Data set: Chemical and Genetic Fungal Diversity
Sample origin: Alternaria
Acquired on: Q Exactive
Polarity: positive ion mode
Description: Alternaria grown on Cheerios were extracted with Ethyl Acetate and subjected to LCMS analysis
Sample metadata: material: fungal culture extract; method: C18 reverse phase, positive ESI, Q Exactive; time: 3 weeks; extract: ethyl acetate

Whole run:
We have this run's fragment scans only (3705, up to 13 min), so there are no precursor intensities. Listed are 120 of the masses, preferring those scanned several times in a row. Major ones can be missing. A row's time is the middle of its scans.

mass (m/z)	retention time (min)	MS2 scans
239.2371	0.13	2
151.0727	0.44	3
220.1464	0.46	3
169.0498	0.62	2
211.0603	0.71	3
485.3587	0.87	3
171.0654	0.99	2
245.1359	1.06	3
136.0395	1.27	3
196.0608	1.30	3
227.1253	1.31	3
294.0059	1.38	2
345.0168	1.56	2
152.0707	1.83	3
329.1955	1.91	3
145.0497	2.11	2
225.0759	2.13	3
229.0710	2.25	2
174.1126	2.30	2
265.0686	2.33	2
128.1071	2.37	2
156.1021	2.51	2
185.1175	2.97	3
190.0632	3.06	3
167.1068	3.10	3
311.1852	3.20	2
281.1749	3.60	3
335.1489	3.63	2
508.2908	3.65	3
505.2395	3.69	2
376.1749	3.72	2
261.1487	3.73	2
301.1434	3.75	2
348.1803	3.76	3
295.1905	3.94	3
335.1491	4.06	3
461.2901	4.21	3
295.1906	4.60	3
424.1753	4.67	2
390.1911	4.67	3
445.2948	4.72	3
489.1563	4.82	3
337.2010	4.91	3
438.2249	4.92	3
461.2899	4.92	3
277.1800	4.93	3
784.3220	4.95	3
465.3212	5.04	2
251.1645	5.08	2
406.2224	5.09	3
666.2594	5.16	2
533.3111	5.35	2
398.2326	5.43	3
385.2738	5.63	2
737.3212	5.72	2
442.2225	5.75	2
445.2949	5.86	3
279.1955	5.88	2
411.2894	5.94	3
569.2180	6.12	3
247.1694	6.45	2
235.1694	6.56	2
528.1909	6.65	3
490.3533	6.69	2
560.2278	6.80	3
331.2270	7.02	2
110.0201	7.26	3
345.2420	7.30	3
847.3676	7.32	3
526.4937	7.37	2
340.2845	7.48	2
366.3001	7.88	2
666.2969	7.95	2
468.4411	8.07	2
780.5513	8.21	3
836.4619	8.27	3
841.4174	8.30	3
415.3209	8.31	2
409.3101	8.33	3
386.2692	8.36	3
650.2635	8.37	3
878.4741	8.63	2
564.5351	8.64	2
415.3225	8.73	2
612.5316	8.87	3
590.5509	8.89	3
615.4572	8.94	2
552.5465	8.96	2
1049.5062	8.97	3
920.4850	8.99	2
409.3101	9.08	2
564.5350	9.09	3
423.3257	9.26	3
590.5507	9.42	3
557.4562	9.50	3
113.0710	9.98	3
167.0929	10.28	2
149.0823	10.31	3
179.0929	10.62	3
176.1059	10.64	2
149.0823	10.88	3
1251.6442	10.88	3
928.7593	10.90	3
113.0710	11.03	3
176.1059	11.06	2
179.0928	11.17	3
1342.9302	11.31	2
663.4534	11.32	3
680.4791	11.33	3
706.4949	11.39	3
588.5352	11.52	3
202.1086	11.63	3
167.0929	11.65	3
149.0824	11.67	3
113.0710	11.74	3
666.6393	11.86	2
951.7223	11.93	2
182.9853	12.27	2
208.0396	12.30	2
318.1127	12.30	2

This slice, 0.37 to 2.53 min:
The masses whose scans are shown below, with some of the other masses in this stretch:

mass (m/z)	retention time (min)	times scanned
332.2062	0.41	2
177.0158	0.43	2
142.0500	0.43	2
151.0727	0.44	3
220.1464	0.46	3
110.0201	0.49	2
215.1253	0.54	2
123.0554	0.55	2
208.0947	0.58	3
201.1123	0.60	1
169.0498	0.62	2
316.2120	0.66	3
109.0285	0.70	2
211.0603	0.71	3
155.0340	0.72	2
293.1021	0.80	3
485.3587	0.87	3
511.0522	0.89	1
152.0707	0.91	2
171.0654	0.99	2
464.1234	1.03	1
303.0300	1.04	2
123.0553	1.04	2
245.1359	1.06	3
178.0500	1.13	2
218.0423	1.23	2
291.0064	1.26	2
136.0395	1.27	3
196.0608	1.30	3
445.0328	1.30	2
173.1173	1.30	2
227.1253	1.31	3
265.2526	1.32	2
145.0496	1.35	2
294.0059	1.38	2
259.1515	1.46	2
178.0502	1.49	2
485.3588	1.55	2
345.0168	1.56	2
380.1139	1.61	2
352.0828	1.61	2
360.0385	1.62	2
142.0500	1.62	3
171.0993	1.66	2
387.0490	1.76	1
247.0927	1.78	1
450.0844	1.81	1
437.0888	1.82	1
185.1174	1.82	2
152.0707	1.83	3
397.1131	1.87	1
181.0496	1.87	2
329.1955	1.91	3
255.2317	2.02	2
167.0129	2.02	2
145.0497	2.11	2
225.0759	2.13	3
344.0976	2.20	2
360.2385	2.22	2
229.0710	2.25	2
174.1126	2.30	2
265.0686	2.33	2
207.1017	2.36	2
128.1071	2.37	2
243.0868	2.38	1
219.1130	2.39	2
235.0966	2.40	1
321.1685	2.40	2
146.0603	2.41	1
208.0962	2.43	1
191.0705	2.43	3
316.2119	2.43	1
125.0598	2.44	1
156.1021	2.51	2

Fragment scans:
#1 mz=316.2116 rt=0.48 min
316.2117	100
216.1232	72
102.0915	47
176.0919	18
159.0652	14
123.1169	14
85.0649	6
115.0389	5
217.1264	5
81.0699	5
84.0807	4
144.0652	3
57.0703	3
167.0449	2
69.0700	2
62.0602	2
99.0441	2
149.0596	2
Assigned product ions: 216.1232 C10H18NO4+, 176.0919 C7H14NO4+, 102.0915 C5H12NO+. Tentatively COC(=O)CCC(=O)OCCN1C(C)(C)CC(O)CC1(C)C (C16H29NO5, [M+H]+).
Ranked candidates for C16H29NO5 [M+H]+: 0.63 COC(=O)CCC(=O)OCCN1C(C)(C)CC(O)CC1(C)C; 0.06 C=C(CC(=O)OC)OOCCN1C(C)(C)CC(O)CC1(C)C; 0.03 COC(=O)CCC(=O)OCCN1C(C)(C)CCC(O)C1(C)C; 0.28 not listed

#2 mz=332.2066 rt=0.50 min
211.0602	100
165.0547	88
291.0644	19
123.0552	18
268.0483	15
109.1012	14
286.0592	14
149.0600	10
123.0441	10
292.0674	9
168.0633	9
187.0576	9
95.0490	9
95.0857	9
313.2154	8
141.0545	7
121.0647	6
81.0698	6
Ion formula probably C16H30NO6+. A better scan would help confirm this.

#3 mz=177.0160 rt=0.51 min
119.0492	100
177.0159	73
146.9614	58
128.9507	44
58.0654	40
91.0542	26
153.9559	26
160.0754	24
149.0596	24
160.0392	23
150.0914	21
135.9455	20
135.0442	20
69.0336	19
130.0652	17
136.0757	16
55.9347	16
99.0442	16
Ion formula probably C7H6NaO4+. A better scan would help confirm this. Much of the strong signal is not assigned to this ion.

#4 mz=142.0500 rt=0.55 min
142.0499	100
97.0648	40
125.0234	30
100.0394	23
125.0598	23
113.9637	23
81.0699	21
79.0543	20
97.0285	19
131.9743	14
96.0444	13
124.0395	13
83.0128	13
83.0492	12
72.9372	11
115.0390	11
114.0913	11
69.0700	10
Neutral losses: NH3 to 125.0234, C2H2O to 100.0394, CH3NO to 97.0285, CH2O2 to 96.0444. Composition C6H8NO3+; not identified further. A better scan would help confirm this.

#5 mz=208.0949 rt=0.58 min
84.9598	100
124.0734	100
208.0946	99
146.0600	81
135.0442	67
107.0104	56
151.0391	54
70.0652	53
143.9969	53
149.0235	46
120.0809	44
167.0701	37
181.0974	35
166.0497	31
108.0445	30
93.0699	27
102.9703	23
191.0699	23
Ion formula probably C9H15NNaO3+. Another ion of the same compound would help confirm this.

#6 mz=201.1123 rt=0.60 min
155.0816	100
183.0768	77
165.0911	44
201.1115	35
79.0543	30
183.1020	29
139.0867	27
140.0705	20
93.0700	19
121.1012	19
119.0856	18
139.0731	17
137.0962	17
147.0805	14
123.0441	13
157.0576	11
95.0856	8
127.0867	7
Neutral losses: H2O to 183.1020, 2 H2O to 165.0911, 3 H2O to 147.0805, CH2O2 + H2O to 137.0962. C10H17O4+; most likely C10H16O4 as [M+H]+. No structure assigned.

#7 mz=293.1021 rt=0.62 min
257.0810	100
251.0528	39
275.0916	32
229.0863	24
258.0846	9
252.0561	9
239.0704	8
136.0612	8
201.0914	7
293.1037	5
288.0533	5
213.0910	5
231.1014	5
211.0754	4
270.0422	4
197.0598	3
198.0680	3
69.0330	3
Neutral losses: H2O to 275.0916, 2 H2O to 257.0810, CH2O2 + H2O to 229.0863. Likely Altenuene, COc1cc(O)c2c(c1)C1=CC(O)C(O)CC1(C)OC2=O (C15H16O6, [M+H]+).
Ranked candidates for C15H16O6 [M+H]+: 0.90 Altenuene, COc1cc(O)c2c(c1)C1=CC(O)C(O)CC1(C)OC2=O; 0.10 not listed

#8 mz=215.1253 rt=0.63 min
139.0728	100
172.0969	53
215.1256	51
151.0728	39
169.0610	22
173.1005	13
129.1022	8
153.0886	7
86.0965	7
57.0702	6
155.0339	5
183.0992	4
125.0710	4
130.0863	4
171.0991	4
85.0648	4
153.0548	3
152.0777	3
Tentatively 2-N,4-N-bis(methoxymethyl)-1,3,5-triazine-2,4,6-triamine, COCNc1nc(N)nc(NCOC)n1 (C7H14N6O2, [M+H]+). Class: Triazines. A better scan would help confirm this.
Ranked candidates for C7H14N6O2 [M+H]+: 0.61 2-N,4-N-bis(methoxymethyl)-1,3,5-triazine-2,4,6-triamine, COCNc1nc(N)nc(NCOC)n1; 0.09 2-N,2-N-bis(methoxymethyl)-1,3,5-triazine-2,4,6-triamine, COCN(COC)c1nc(N)nc(N)n1; 0.30 not listed

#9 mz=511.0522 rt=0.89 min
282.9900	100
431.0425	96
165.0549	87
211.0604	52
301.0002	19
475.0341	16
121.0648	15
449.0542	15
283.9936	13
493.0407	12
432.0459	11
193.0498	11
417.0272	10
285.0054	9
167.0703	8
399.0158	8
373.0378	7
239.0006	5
Assigned ions: 475.0341 C14H10ClF2N8O7+, 449.0542 C13H12ClF2N8O6+, 373.0378 C11H8ClF2N8O3+, 121.0648 C8H9O+. Level 4: C14H13ClF2N8O9 | [M+H]+.

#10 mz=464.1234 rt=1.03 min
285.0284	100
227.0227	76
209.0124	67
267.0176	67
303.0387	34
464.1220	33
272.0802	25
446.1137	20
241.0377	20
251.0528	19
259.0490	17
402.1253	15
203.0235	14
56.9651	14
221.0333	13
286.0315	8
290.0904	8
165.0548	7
Neutral losses: H2O to 446.1137. Formula: undetermined. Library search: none.

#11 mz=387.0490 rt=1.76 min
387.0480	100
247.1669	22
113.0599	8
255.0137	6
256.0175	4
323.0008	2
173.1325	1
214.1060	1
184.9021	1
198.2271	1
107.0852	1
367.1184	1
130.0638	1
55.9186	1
By mass alone: 173.1325 C13H17+, 113.0599 C6H9O2+. Formula: undetermined. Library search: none.

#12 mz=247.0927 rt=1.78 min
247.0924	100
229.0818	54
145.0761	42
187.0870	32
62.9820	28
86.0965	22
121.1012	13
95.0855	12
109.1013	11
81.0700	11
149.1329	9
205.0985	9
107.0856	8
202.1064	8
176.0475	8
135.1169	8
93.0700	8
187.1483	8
Neutral losses: H2O to 229.0818. Ion formula probably C9H15N2O6+. This spectrum alone may not be enough to confirm it.

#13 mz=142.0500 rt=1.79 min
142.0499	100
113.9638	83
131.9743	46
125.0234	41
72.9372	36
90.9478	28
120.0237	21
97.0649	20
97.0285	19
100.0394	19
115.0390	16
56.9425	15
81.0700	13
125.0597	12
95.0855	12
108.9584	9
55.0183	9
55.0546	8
Neutral losses: NH3 to 125.0234, HCN to 115.0390, C2H2O to 100.0394, CH3NO to 97.0285. Composition C6H8NO3+; not identified further. A better scan would help confirm this. Much of the strong signal is not assigned to this ion.

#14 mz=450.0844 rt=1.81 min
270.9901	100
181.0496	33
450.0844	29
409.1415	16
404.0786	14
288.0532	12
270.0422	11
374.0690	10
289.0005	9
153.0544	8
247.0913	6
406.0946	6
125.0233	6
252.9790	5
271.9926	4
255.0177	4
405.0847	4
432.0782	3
Neutral losses: CH2O2 to 404.0786. Ion formula probably C19H17N5NaO5S+.

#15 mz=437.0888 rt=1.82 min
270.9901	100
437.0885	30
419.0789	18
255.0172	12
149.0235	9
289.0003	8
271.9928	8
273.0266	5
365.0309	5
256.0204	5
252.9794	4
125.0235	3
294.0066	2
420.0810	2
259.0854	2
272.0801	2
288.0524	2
Neutral losses: H2O to 419.0789. Formula candidates: C19H18N4NaO5S+, score 0.10. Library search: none.

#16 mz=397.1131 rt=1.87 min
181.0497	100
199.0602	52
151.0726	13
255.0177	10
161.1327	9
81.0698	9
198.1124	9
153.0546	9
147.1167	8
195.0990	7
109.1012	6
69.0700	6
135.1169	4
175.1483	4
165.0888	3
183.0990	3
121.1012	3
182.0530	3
Ion formula probably C18H21O10+.

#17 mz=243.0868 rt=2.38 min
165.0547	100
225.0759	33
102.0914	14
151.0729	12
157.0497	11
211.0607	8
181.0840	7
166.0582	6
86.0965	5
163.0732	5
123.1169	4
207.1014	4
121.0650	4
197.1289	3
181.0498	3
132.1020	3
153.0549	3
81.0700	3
C11H15O6+; most likely C11H14O6 as [M+H]+. No structure assigned.

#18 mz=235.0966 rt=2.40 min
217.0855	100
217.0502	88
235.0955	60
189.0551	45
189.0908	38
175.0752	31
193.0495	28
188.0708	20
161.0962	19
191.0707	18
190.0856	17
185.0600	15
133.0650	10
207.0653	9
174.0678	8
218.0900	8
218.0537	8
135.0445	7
Neutral losses: H2O to 217.0855, CH2O2 to 189.0908, C2H6O to 189.0551, C2H4O2 to 175.0752. C13H15O4+; most likely C13H14O4 as [M+H]+. No structure assigned.

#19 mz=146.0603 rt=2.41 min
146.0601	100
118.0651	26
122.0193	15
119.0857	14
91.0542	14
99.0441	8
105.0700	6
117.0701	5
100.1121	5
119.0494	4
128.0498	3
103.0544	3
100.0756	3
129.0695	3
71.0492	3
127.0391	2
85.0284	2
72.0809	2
Neutral losses: H2O to 128.0498, HCN to 119.0494, CO to 118.0651, HNCO to 103.0544. Ion formula probably C9H8NO+.

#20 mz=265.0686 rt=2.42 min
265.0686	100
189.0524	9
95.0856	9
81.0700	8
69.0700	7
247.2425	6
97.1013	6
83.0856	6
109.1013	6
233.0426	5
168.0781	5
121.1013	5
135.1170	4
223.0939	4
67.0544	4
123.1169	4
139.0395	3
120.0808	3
Elutes with scan 17, and together they fit one molecule, C11H14O6, as [M+H]+ there and [M+Na]+ here. Going by this scan only: Neutral losses: CH4O to 233.0426. By mass alone: 97.1013 C7H13+, 95.0856 C7H11+, 83.0856 C6H11+, 81.0700 C6H9+, 69.0700 C5H9+. Formula: undetermined. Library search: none.

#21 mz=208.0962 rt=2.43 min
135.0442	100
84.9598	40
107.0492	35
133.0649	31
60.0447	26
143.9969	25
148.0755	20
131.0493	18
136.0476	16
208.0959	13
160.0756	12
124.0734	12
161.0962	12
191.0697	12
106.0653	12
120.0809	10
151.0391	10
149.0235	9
Neutral losses: NH3 to 191.0697, C2H4O2 to 148.0755, C2H5NO2 to 133.0649. Tentatively 3-acetamido-3-phenylpropanoic acid, CC(=O)NC(CC(=O)O)c1ccccc1 (C11H13NO3, [M+H]+). A better scan would help confirm this.
Ranked candidates for C11H13NO3 [M+H]+: 0.59 3-acetamido-3-phenylpropanoic acid, CC(=O)NC(CC(=O)O)c1ccccc1; 0.41 not listed

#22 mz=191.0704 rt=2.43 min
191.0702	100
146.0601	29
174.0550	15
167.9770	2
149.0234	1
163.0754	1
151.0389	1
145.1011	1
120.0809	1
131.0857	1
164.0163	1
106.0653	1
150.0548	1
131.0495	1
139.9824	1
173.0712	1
Ion formula probably C11H11O3+. May be an in-source fragment.

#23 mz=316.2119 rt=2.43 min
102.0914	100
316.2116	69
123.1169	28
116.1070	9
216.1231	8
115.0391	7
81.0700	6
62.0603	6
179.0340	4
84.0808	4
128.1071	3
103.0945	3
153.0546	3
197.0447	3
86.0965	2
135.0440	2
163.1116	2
Tentatively COC(=O)CCC(=O)OCCN1C(C)(C)CC(O)CC1(C)C or a related isomer (C16H29NO5, [M+H]+).
Ranked candidates for C16H29NO5 [M+H]+: 0.20 COC(=O)CCC(=O)OCCN1C(C)(C)CC(O)CC1(C)C; 0.06 C=C(CC(=O)OC)OOCCN1C(C)(C)CC(O)CC1(C)C; 0.05 COC(=O)CCC(=O)OCCN1C(C)(C)CCC(O)C1(C)C; 0.03 COC(=O)CCC(=O)OC1CC(C)(C)N(CCO)C(C)(C)C1 (in silico); 0.66 not listed

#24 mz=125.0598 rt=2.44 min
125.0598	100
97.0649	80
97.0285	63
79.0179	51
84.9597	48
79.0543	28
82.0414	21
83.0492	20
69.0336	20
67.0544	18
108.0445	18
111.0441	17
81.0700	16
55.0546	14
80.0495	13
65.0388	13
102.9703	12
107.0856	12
Neutral losses: CO to 97.0649, C2H4 to 97.0285, CH2O2 to 79.0543, C2H6O to 79.0179. Fragments: 97.0649 C6H9O+, 97.0285 C5H5O2+, 83.0492 C5H7O+, 79.0543 C6H7+, 79.0179 C5H3O+, 69.0336 C4H5O+. C7H9O2+; most likely C7H8O2 as [M+H]+. No structure assigned.
Ranked candidates for C7H8O2 [M+H]+: 0.06 Gastrodigenin, OCc1ccc(O)cc1; 0.04 Methylhydroquinone, Cc1cc(O)ccc1O; 0.04 3-hydroxybenzyl alcohol, OCc1cccc(O)c1; 0.86 not listed

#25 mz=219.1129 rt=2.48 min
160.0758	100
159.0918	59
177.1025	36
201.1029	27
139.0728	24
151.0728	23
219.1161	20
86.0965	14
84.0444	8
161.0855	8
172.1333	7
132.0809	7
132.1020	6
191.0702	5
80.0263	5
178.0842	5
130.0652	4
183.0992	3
Neutral losses: H2O to 201.1029, C2H2O to 177.1025, C2H4O2 to 159.0918. C12H15N2O2+; most likely C12H14N2O2 as [M+H]+. No structure assigned. Class: Indoles and derivatives.

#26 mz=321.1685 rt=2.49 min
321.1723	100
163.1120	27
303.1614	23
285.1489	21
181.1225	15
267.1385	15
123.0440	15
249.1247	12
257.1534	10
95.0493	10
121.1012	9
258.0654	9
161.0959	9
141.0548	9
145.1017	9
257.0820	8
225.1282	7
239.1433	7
Neutral losses: CH2O2 + H2O to 257.1534. By mass alone: 163.1120 C11H15O+, 141.0548 C7H9O3+, 123.0440 C7H7O2+, 121.1012 C9H13+, 95.0493 C6H7O+. Formula: undetermined. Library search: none.

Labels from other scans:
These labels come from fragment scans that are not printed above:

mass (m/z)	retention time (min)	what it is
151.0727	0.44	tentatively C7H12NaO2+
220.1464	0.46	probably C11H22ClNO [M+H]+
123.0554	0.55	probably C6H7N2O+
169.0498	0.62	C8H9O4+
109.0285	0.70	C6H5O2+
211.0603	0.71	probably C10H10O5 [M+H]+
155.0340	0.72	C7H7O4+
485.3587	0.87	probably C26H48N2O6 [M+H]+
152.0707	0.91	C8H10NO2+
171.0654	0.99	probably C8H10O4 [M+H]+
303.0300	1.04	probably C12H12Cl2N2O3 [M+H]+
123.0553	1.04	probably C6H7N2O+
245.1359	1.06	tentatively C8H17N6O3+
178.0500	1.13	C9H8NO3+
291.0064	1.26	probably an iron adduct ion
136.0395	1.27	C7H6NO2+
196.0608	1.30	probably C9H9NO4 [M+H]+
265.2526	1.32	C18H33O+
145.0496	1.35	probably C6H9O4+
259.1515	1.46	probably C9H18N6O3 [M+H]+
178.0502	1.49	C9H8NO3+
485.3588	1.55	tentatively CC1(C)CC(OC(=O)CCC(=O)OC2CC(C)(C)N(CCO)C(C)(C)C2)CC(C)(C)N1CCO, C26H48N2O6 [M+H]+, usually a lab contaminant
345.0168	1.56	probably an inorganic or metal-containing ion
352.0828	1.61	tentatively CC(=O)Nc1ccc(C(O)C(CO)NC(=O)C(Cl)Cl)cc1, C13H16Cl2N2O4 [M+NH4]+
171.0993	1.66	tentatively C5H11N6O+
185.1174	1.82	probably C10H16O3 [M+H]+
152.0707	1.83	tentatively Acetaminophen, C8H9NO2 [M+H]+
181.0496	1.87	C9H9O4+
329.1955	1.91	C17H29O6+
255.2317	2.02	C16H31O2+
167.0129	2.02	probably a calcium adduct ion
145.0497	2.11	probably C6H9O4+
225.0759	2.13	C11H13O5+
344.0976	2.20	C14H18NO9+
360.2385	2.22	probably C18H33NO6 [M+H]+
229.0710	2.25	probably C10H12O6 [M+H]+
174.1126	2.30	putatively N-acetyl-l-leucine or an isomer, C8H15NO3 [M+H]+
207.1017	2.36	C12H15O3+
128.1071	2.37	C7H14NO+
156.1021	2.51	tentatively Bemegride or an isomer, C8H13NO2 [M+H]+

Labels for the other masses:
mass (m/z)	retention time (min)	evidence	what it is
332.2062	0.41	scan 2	tentatively C16H30NO6+
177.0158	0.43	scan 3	tentatively C7H6NaO4+ (the spectrum may be mixed)
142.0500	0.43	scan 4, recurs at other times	probably C6H8NO3+ (perhaps background, or a peak's tail)
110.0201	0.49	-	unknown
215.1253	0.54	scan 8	tentatively 2-N,4-N-bis(methoxymethyl)-1,3,5-triazine-2,4,6-triamine, C7H14N6O2 [M+H]+, usually a lab contaminant
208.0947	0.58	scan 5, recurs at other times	tentatively C9H15NNaO3+ (perhaps background, or a peak's tail)
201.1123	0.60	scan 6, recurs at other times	probably C10H16O4 [M+H]+ (perhaps background, or a peak's tail)
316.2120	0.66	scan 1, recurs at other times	tentatively COC(=O)CCC(=O)OCCN1C(C)(C)CC(O)CC1(C)C, C16H29NO5 [M+H]+, usually a lab contaminant (perhaps background, or a peak's tail)
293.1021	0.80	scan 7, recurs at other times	likely Altenuene, C15H16O6 [M+H]+ (perhaps background, or a peak's tail)
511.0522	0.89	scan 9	probably C14H13ClF2N8O9 [M+H]+
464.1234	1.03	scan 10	unknown
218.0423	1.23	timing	probably [M+Na]+ of the molecule that gives 196.0608 (C9H9NO4)
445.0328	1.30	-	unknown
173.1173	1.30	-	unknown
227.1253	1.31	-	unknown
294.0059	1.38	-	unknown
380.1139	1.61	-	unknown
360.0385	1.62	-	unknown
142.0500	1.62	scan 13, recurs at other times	probably C6H8NO3+ (the spectrum may be mixed) (perhaps background, or a peak's tail)
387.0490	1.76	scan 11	unknown
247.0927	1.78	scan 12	tentatively C9H15N2O6+
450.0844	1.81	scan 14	tentatively C19H17N5NaO5S+
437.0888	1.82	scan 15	unknown
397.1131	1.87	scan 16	tentatively C18H21O10+
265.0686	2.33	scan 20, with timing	probably [M+Na]+ of the molecule that gives 243.0868 (C11H14O6)
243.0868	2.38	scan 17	probably C11H14O6 [M+H]+
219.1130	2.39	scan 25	probably C12H14N2O2 [M+H]+
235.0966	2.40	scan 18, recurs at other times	probably C13H14O4 [M+H]+ (perhaps background, or a peak's tail)
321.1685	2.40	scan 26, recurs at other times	unknown (perhaps background, or a peak's tail)
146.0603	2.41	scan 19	tentatively C9H8NO+
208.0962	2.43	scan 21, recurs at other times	tentatively 3-acetamido-3-phenylpropanoic acid, C11H13NO3 [M+H]+ (perhaps background, or a peak's tail)
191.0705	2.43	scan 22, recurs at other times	tentatively C11H11O3+ (perhaps background, or a peak's tail)
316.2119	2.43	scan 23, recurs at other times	tentatively COC(=O)CCC(=O)OCCN1C(C)(C)CC(O)CC1(C)C or an isomer, C16H29NO5 [M+H]+, usually a lab contaminant (perhaps background, or a peak's tail)
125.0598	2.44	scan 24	probably C7H8O2 [M+H]+

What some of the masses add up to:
- At 1.30 min, 2 masses probably come from one molecule, C9H9NO4: 196.0608 [M+H]+ and 218.0423 [M+Na]+.
- At 2.38 min, 2 masses probably come from one molecule, C11H14O6: 243.0868 [M+H]+ and 265.0686 [M+Na]+.